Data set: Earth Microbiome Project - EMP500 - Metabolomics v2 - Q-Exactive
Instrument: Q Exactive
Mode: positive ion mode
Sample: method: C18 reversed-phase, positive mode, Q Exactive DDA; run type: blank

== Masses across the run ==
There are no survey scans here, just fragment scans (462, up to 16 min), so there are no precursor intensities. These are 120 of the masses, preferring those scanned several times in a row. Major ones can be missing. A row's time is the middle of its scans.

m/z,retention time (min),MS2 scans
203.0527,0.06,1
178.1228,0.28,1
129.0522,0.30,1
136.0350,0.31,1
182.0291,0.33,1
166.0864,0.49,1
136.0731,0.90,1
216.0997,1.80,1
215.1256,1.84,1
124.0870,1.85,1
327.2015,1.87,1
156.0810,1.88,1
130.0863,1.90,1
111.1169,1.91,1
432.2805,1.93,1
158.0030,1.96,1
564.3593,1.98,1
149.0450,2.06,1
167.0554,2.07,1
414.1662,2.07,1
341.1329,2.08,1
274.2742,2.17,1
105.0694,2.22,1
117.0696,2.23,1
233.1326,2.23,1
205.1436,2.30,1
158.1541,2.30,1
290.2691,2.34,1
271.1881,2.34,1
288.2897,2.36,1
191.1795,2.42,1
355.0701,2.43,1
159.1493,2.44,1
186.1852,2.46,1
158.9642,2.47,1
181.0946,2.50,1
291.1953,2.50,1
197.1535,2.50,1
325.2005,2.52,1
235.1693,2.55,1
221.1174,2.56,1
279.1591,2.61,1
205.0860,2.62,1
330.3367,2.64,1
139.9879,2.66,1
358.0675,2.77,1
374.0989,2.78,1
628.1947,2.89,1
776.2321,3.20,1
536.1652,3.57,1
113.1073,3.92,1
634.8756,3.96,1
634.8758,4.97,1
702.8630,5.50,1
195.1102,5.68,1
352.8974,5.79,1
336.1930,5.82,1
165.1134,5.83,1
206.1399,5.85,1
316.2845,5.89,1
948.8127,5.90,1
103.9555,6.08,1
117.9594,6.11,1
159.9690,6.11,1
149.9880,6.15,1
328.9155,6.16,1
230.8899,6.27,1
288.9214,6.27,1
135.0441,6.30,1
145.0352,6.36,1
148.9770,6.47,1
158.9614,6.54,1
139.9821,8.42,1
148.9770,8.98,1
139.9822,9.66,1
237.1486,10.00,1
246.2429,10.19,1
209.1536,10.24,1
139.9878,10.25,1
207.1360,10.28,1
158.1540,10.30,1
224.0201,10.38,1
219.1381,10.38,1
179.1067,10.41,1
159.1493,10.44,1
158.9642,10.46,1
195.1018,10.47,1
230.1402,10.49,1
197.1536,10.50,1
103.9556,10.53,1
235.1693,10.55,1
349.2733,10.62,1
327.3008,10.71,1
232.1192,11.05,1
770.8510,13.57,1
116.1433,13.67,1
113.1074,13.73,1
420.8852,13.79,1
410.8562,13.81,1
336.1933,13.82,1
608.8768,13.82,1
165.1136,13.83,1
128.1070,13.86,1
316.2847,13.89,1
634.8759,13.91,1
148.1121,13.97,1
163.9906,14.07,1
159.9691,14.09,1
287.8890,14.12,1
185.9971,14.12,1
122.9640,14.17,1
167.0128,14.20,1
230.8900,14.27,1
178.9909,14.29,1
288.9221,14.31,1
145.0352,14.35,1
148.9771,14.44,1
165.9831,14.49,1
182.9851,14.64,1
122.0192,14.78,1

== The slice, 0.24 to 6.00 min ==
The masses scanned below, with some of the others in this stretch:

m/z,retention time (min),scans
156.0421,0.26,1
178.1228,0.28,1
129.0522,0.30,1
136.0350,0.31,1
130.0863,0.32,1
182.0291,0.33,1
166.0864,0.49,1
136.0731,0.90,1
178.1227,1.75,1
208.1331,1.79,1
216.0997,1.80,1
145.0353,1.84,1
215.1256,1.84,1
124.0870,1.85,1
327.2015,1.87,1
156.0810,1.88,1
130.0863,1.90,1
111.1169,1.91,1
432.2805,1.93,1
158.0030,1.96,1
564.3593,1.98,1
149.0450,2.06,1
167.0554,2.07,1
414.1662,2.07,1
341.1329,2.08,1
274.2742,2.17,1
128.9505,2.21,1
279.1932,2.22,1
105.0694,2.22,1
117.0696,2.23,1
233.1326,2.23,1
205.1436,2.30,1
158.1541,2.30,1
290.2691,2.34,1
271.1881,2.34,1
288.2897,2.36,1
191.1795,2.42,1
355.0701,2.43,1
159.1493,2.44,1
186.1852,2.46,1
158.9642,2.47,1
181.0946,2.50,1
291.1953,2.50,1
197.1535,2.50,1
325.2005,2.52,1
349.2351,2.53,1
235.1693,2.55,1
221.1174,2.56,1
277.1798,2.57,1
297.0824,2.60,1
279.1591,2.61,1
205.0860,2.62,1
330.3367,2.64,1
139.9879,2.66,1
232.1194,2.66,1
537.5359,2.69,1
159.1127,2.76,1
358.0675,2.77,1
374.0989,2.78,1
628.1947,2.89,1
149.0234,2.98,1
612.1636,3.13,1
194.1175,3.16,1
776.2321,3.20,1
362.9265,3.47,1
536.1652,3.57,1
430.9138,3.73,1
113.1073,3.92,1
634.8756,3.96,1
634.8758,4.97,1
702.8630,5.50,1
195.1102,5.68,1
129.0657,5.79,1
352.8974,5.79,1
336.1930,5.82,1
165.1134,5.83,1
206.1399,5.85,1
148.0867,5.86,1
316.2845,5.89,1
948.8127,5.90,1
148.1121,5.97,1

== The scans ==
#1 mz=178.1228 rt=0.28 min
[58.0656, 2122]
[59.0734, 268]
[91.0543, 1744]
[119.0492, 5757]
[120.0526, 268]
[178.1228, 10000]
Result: The ion is C11H16NO+.
Structure candidates for C11H16NO [M]+, most likely first:
(3-formylphenyl)methyl-trimethylazanium, C[N+](C)(C)Cc1cccc(C=O)c1: 0.18
(2-formylphenyl)methyl-trimethylazanium, C[N+](C)(C)Cc1ccccc1C=O: 0.18
trimethyl(phenacyl)azanium, C[N+](C)(C)CC(=O)c1ccccc1: 0.16
(4-formylphenyl)methyl-trimethylazanium, C[N+](C)(C)Cc1ccc(C=O)cc1: 0.04
other: 0.44
Peak assignments:
178.1228 = C11H16NO+ (precursor)
119.0492 = C8H7O+ loss of C3H9N
91.0543 = C7H7+ loss of C4H9NO
58.0656 = C3H8N+

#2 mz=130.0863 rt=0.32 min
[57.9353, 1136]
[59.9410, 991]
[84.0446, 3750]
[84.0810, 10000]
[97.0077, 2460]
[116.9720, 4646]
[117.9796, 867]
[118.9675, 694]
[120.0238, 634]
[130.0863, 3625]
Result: C6H12NO2+; most likely C6H11NO2 as [M+H]+. No structure assigned.
Peak assignments:
130.0863 = C6H12NO2+ (precursor)
84.0810 = C5H10N+ loss of CH2O2
84.0446 = C4H6NO+ loss of C2H6O

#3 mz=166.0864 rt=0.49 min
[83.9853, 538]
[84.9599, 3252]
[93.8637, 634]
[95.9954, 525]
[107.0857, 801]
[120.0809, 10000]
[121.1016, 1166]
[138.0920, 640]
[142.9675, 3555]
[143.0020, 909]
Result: C9H12NO2+; most likely C9H11NO2 as [M+H]+. No structure assigned.
Structure candidates for C9H11NO2 [M+H]+, most likely first:
Atrolactamide, CC(O)(C(N)=O)c1ccccc1: 0.10
other: 0.90
Peak assignments:
138.0920 = C8H12NO+ loss of CO
120.0809 = C8H10N+ loss of CH2O2
107.0857 = C8H11+ loss of CHNO2

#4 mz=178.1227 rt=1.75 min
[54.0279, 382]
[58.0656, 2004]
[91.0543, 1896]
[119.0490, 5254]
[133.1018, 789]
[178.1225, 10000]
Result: The ion is C11H16NO+.
Structure candidates for C11H16NO [M]+, most likely first:
(3-formylphenyl)methyl-trimethylazanium, C[N+](C)(C)Cc1cccc(C=O)c1: 0.18
(2-formylphenyl)methyl-trimethylazanium, C[N+](C)(C)Cc1ccccc1C=O: 0.18
trimethyl(phenacyl)azanium, C[N+](C)(C)CC(=O)c1ccccc1: 0.16
(4-formylphenyl)methyl-trimethylazanium, C[N+](C)(C)Cc1ccc(C=O)cc1: 0.04
other: 0.44
Peak assignments:
178.1225 = C11H16NO+ (precursor)
133.1018 = C10H13+ loss of CH3NO
119.0490 = C8H7O+ loss of C3H9N
91.0543 = C7H7+ loss of C4H9NO
58.0656 = C3H8N+

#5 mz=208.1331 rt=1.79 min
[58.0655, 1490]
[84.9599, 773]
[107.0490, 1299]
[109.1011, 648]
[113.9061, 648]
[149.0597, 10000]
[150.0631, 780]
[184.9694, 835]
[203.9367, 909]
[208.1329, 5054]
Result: The ion is C12H18NO2+.
Peak assignments:
208.1329 = C12H18NO2+ (precursor)
149.0597 = C9H9O2+ loss of C3H9N
109.1011 = C8H13+ loss of C4H5NO2
107.0490 = C7H7O+
58.0655 = C3H8N+

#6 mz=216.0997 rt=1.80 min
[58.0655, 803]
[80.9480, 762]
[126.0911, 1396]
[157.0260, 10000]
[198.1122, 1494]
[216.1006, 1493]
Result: The ion is C11H15NNaO2+. This ion alone may not settle the call.
Peak assignments:
216.1006 = C11H15NNaO2+ (precursor)
157.0260 = C8H6NaO2+ loss of C3H9N
126.0911 = C7H12NO+ loss of C4H3NaO
58.0655 = C3H8N+

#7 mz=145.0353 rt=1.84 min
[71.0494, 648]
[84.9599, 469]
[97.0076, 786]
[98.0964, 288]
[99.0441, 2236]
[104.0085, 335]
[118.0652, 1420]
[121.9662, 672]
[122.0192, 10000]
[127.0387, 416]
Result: No formula scored well. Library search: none.

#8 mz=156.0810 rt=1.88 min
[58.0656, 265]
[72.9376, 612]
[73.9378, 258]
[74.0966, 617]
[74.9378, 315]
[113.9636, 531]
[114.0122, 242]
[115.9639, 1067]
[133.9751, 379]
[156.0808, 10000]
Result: No formula scored well. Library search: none.

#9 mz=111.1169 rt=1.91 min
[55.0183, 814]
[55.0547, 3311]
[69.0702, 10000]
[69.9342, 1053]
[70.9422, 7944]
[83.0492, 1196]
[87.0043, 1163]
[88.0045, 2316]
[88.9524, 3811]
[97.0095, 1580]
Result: The ion is C8H15+. A better scan would help confirm this.

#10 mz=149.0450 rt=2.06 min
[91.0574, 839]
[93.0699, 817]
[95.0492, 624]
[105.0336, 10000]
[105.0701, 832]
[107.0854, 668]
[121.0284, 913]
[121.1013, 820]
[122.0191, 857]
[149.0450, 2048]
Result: No formula scored well. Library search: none.

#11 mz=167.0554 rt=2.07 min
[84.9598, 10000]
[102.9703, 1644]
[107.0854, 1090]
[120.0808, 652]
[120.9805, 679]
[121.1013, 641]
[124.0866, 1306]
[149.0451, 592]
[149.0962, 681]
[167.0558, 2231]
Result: No formula scored well. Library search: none.

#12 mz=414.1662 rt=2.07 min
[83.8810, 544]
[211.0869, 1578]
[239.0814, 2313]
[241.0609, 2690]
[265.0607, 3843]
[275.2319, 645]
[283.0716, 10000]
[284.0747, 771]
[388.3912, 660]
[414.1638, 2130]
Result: C21H24N3O6+; most likely C21H23N3O6 as [M+H]+. No structure assigned.
Structure candidates for C21H23N3O6 [M+H]+, most likely first:
CC(C)CC(NC(=O)CC(O)c1nc(C(=O)O)cc2c1[nH]c1ccccc12)C(=O)O (in silico): 0.15
CCC(C)C(NC(=O)CC(O)c1nc(C(=O)O)cc2c1[nH]c1ccccc12)C(=O)O (in silico): 0.03
other: 0.82
Peak assignments:
414.1638 = C21H24N3O6+ (precursor)
283.0716 = C15H11N2O4+
265.0607 = C15H9N2O3+
241.0609 = C13H9N2O3+
239.0814 = C14H11N2O2+
211.0869 = C13H11N2O+

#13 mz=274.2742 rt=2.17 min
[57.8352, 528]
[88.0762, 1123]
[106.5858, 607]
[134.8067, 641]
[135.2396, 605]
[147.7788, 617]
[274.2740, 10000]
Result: The ion is C16H36NO2+. A better scan would help confirm this.

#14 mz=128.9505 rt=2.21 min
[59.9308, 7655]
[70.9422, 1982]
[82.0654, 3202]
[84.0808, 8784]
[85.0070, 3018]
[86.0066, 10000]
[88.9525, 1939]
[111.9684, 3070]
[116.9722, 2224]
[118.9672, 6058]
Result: No formula scored well. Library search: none.

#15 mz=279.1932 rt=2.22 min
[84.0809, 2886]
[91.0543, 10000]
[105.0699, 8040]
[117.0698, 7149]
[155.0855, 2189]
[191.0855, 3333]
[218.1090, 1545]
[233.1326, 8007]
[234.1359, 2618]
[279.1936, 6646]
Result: Ion formula probably C20H24N+. The selected precursor is its M+1 isotope peak.

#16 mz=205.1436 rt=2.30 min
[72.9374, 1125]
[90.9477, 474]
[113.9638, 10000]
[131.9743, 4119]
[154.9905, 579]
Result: Reads as inorganic or metal-containing ion.

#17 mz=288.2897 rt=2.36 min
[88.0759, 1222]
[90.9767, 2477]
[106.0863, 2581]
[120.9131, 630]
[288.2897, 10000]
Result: The ion is C17H38NO2+.
Peak assignments:
288.2897 = C17H38NO2+ (precursor)
106.0863 = C4H12NO2+
88.0759 = C4H10NO+

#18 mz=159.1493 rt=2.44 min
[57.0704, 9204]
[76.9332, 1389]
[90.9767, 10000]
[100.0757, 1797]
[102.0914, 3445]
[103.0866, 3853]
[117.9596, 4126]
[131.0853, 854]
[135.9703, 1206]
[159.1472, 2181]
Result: The ion is C8H19N2O+. Likely class: Organonitrogen compounds.
Peak assignments:
103.0866 = C4H11N2O+ loss of C4H8
102.0914 = C5H12NO+ loss of C3H7N
100.0757 = C5H10NO+ loss of C3H9N
57.0704 = C4H9+

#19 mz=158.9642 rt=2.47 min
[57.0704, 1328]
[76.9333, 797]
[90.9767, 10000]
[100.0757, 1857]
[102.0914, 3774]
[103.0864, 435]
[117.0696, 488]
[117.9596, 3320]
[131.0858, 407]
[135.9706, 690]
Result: No formula scored well. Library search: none.

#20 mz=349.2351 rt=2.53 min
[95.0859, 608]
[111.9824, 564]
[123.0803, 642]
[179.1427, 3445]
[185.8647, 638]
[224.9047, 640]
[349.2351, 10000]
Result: No formula scored well. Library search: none.

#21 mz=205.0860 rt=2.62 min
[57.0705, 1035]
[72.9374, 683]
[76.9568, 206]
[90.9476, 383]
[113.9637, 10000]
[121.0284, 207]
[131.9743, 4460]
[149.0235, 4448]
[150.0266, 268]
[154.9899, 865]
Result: The ion is C12H13O3+. Some main peaks are unassigned, so the spectrum may be mixed.

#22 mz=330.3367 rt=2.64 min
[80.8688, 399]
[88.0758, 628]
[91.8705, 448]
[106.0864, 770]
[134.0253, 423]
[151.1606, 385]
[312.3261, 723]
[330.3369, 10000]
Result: Ion formula probably C20H44NO2+. This spectrum alone may not be enough to confirm it.
Peak assignments:
330.3369 = C20H44NO2+ (precursor)
312.3261 = C20H42NO+ loss of H2O
106.0864 = C4H12NO2+
88.0758 = C4H10NO+

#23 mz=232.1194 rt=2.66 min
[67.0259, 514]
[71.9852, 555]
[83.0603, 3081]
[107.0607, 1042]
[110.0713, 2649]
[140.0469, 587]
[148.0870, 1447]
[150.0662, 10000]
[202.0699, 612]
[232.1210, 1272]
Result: Ion formula probably C11H14N5O+. This spectrum alone may not be enough to confirm it.
Peak assignments:
232.1210 = C11H14N5O+ (precursor)
150.0662 = C7H8N3O+ loss of C4H6N2
148.0870 = C8H10N3+ loss of C3H4N2O
110.0713 = C5H8N3+
107.0607 = C6H7N2+
83.0603 = C4H7N2+

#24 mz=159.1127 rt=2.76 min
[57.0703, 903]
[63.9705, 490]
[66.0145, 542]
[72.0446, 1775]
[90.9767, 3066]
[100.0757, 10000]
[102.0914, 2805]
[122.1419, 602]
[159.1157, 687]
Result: C7H15N2O2+; most likely C7H14N2O2 as [M+H]+. No structure assigned.
Peak assignments:
102.0914 = C5H12NO+ loss of C2H3NO
100.0757 = C5H10NO+ loss of C2H5NO
72.0446 = C3H6NO+ loss of C4H9NO
57.0703 = C4H9+

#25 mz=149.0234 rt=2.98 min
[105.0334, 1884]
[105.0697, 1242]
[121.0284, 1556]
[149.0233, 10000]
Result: The ion is C8H5O3+.
Peak assignments:
149.0233 = C8H5O3+ (precursor)
121.0284 = C7H5O2+ loss of CO
105.0334 = C7H5O+ loss of CO2

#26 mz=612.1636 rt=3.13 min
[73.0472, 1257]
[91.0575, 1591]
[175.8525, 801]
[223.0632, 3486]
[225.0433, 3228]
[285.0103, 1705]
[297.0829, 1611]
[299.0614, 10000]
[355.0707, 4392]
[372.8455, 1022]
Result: Reads as siloxane background ion.

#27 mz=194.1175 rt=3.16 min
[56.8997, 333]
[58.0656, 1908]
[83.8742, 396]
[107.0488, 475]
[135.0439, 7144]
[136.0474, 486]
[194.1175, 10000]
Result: Tentatively (4-carboxyphenyl)methyl-trimethylazanium, C[N+](C)(C)Cc1ccc(C(=O)O)cc1 or a related isomer (C11H16NO2, [M]+).
Structure candidates for C11H16NO2 [M]+, most likely first:
(4-carboxyphenyl)methyl-trimethylazanium, C[N+](C)(C)Cc1ccc(C(=O)O)cc1: 0.35
(3-carboxyphenyl)methyl-trimethylazanium, C[N+](C)(C)Cc1cccc(C(=O)O)c1: 0.06
other: 0.59
Peak assignments:
194.1175 = C11H16NO2+ (precursor)
135.0439 = C8H7O2+ loss of C3H9N
107.0488 = C7H7O+ loss of C4H9NO
58.0656 = C3H8N+

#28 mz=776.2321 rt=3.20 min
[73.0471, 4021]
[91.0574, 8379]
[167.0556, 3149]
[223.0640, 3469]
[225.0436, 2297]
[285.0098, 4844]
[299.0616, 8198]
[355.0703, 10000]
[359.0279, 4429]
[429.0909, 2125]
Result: Reads as siloxane background ion.

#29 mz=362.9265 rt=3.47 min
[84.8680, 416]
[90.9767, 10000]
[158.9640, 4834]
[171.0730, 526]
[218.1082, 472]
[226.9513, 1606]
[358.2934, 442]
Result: Reads as salt cluster ion.

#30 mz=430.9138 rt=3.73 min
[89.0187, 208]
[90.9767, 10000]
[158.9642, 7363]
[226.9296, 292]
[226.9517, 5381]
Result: Reads as salt cluster ion.

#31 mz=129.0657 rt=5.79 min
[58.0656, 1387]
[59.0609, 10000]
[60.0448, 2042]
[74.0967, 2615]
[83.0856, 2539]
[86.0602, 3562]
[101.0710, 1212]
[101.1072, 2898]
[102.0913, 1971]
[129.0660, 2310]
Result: The ion is C5H9N2O2+.
Peak assignments:
129.0660 = C5H9N2O2+ (precursor)
101.0710 = C4H9N2O+ loss of CO
86.0602 = C4H8NO+ loss of HNCO
60.0448 = C2H6NO+ loss of C3H3NO
59.0609 = C2H7N2+ loss of C3H2O2
58.0656 = C3H8N+ loss of C2HNO2

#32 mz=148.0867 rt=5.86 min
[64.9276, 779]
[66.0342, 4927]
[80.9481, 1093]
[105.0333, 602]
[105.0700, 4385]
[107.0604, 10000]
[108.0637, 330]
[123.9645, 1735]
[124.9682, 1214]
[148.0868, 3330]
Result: The ion is C8H10N3+.
Peak assignments:
148.0868 = C8H10N3+ (precursor)
107.0604 = C6H7N2+ loss of C2H3N
66.0342 = C4H4N+ loss of C4H6N2

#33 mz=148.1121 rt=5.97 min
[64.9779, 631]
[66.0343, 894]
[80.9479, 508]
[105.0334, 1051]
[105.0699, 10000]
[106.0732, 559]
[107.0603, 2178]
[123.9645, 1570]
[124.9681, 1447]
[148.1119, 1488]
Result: The ion is C10H14N+.
Peak assignments:
148.1119 = C10H14N+ (precursor)
105.0699 = C8H9+ loss of C2H5N
66.0343 = C4H4N+ loss of C6H10

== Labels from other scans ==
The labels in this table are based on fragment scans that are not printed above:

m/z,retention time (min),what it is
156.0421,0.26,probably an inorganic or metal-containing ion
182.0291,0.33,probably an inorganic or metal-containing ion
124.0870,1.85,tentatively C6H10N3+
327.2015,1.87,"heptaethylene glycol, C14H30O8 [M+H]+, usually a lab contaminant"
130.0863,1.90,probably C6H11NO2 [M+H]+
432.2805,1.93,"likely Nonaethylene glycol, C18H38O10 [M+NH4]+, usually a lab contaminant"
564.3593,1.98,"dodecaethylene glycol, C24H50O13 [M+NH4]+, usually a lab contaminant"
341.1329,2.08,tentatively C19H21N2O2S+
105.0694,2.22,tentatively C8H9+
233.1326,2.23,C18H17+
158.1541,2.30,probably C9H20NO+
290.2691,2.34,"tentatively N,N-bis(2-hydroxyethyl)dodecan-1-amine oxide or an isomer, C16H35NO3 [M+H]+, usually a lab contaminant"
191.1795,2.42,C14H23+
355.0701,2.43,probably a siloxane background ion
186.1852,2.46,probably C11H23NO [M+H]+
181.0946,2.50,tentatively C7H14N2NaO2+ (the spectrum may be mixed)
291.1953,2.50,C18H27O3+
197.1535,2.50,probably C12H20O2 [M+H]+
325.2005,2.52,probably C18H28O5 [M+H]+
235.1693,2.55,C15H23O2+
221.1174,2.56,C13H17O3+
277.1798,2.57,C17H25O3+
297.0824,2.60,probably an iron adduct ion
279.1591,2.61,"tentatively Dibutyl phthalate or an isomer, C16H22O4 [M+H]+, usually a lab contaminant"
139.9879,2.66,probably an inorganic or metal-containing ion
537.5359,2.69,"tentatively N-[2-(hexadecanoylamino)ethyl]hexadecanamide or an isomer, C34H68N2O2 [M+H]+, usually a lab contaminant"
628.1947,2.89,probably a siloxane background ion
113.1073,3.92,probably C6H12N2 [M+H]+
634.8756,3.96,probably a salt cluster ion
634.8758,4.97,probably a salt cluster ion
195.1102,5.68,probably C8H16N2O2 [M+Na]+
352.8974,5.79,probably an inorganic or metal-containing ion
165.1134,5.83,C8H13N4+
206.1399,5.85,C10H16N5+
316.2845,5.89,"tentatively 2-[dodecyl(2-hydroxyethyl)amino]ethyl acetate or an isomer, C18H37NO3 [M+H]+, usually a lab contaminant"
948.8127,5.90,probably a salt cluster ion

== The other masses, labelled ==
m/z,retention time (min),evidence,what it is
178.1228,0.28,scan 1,C11H16NO+
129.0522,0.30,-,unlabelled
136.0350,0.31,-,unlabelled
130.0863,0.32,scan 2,probably C6H11NO2 [M+H]+
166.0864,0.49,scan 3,probably C9H11NO2 [M+H]+
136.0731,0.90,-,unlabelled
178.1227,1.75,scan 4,C11H16NO+
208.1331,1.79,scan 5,C12H18NO2+
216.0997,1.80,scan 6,probably C11H15NNaO2+
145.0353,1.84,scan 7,unlabelled
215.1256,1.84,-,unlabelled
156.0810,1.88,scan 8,unlabelled
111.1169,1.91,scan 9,probably C8H15+
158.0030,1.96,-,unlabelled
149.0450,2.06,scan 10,unlabelled
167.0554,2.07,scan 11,unlabelled
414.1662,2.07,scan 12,probably C21H23N3O6 [M+H]+
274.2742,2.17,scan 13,probably C16H36NO2+
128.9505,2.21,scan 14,unlabelled
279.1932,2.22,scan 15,perhaps an isotope peak of C20H24N+
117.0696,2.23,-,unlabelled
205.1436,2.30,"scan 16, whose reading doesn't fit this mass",unlabelled
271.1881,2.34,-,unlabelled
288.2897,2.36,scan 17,C17H38NO2+
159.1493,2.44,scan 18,C8H19N2O+
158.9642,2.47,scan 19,unlabelled
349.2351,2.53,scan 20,unlabelled
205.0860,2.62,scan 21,probably C12H13O3+ (the spectrum may be mixed)
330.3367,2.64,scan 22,tentatively C20H44NO2+
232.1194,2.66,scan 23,tentatively C11H14N5O+
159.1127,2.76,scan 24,probably C7H14N2O2 [M+H]+
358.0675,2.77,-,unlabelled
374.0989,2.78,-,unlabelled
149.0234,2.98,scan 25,C8H5O3+
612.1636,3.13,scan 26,probably a siloxane background ion
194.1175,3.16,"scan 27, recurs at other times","tentatively (4-carboxyphenyl)methyl-trimethylazanium or an isomer, C11H16NO2 [M]+, usually a lab contaminant (perhaps background, or a peak's tail)"
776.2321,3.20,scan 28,probably a siloxane background ion
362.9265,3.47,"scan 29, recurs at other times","probably a salt cluster ion (perhaps background, or a peak's tail)"
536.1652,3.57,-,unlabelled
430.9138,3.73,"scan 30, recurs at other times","probably a salt cluster ion (perhaps background, or a peak's tail)"
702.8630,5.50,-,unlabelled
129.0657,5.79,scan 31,C5H9N2O2+
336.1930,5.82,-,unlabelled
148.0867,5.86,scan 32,C8H10N3+
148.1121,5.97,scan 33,C10H14N+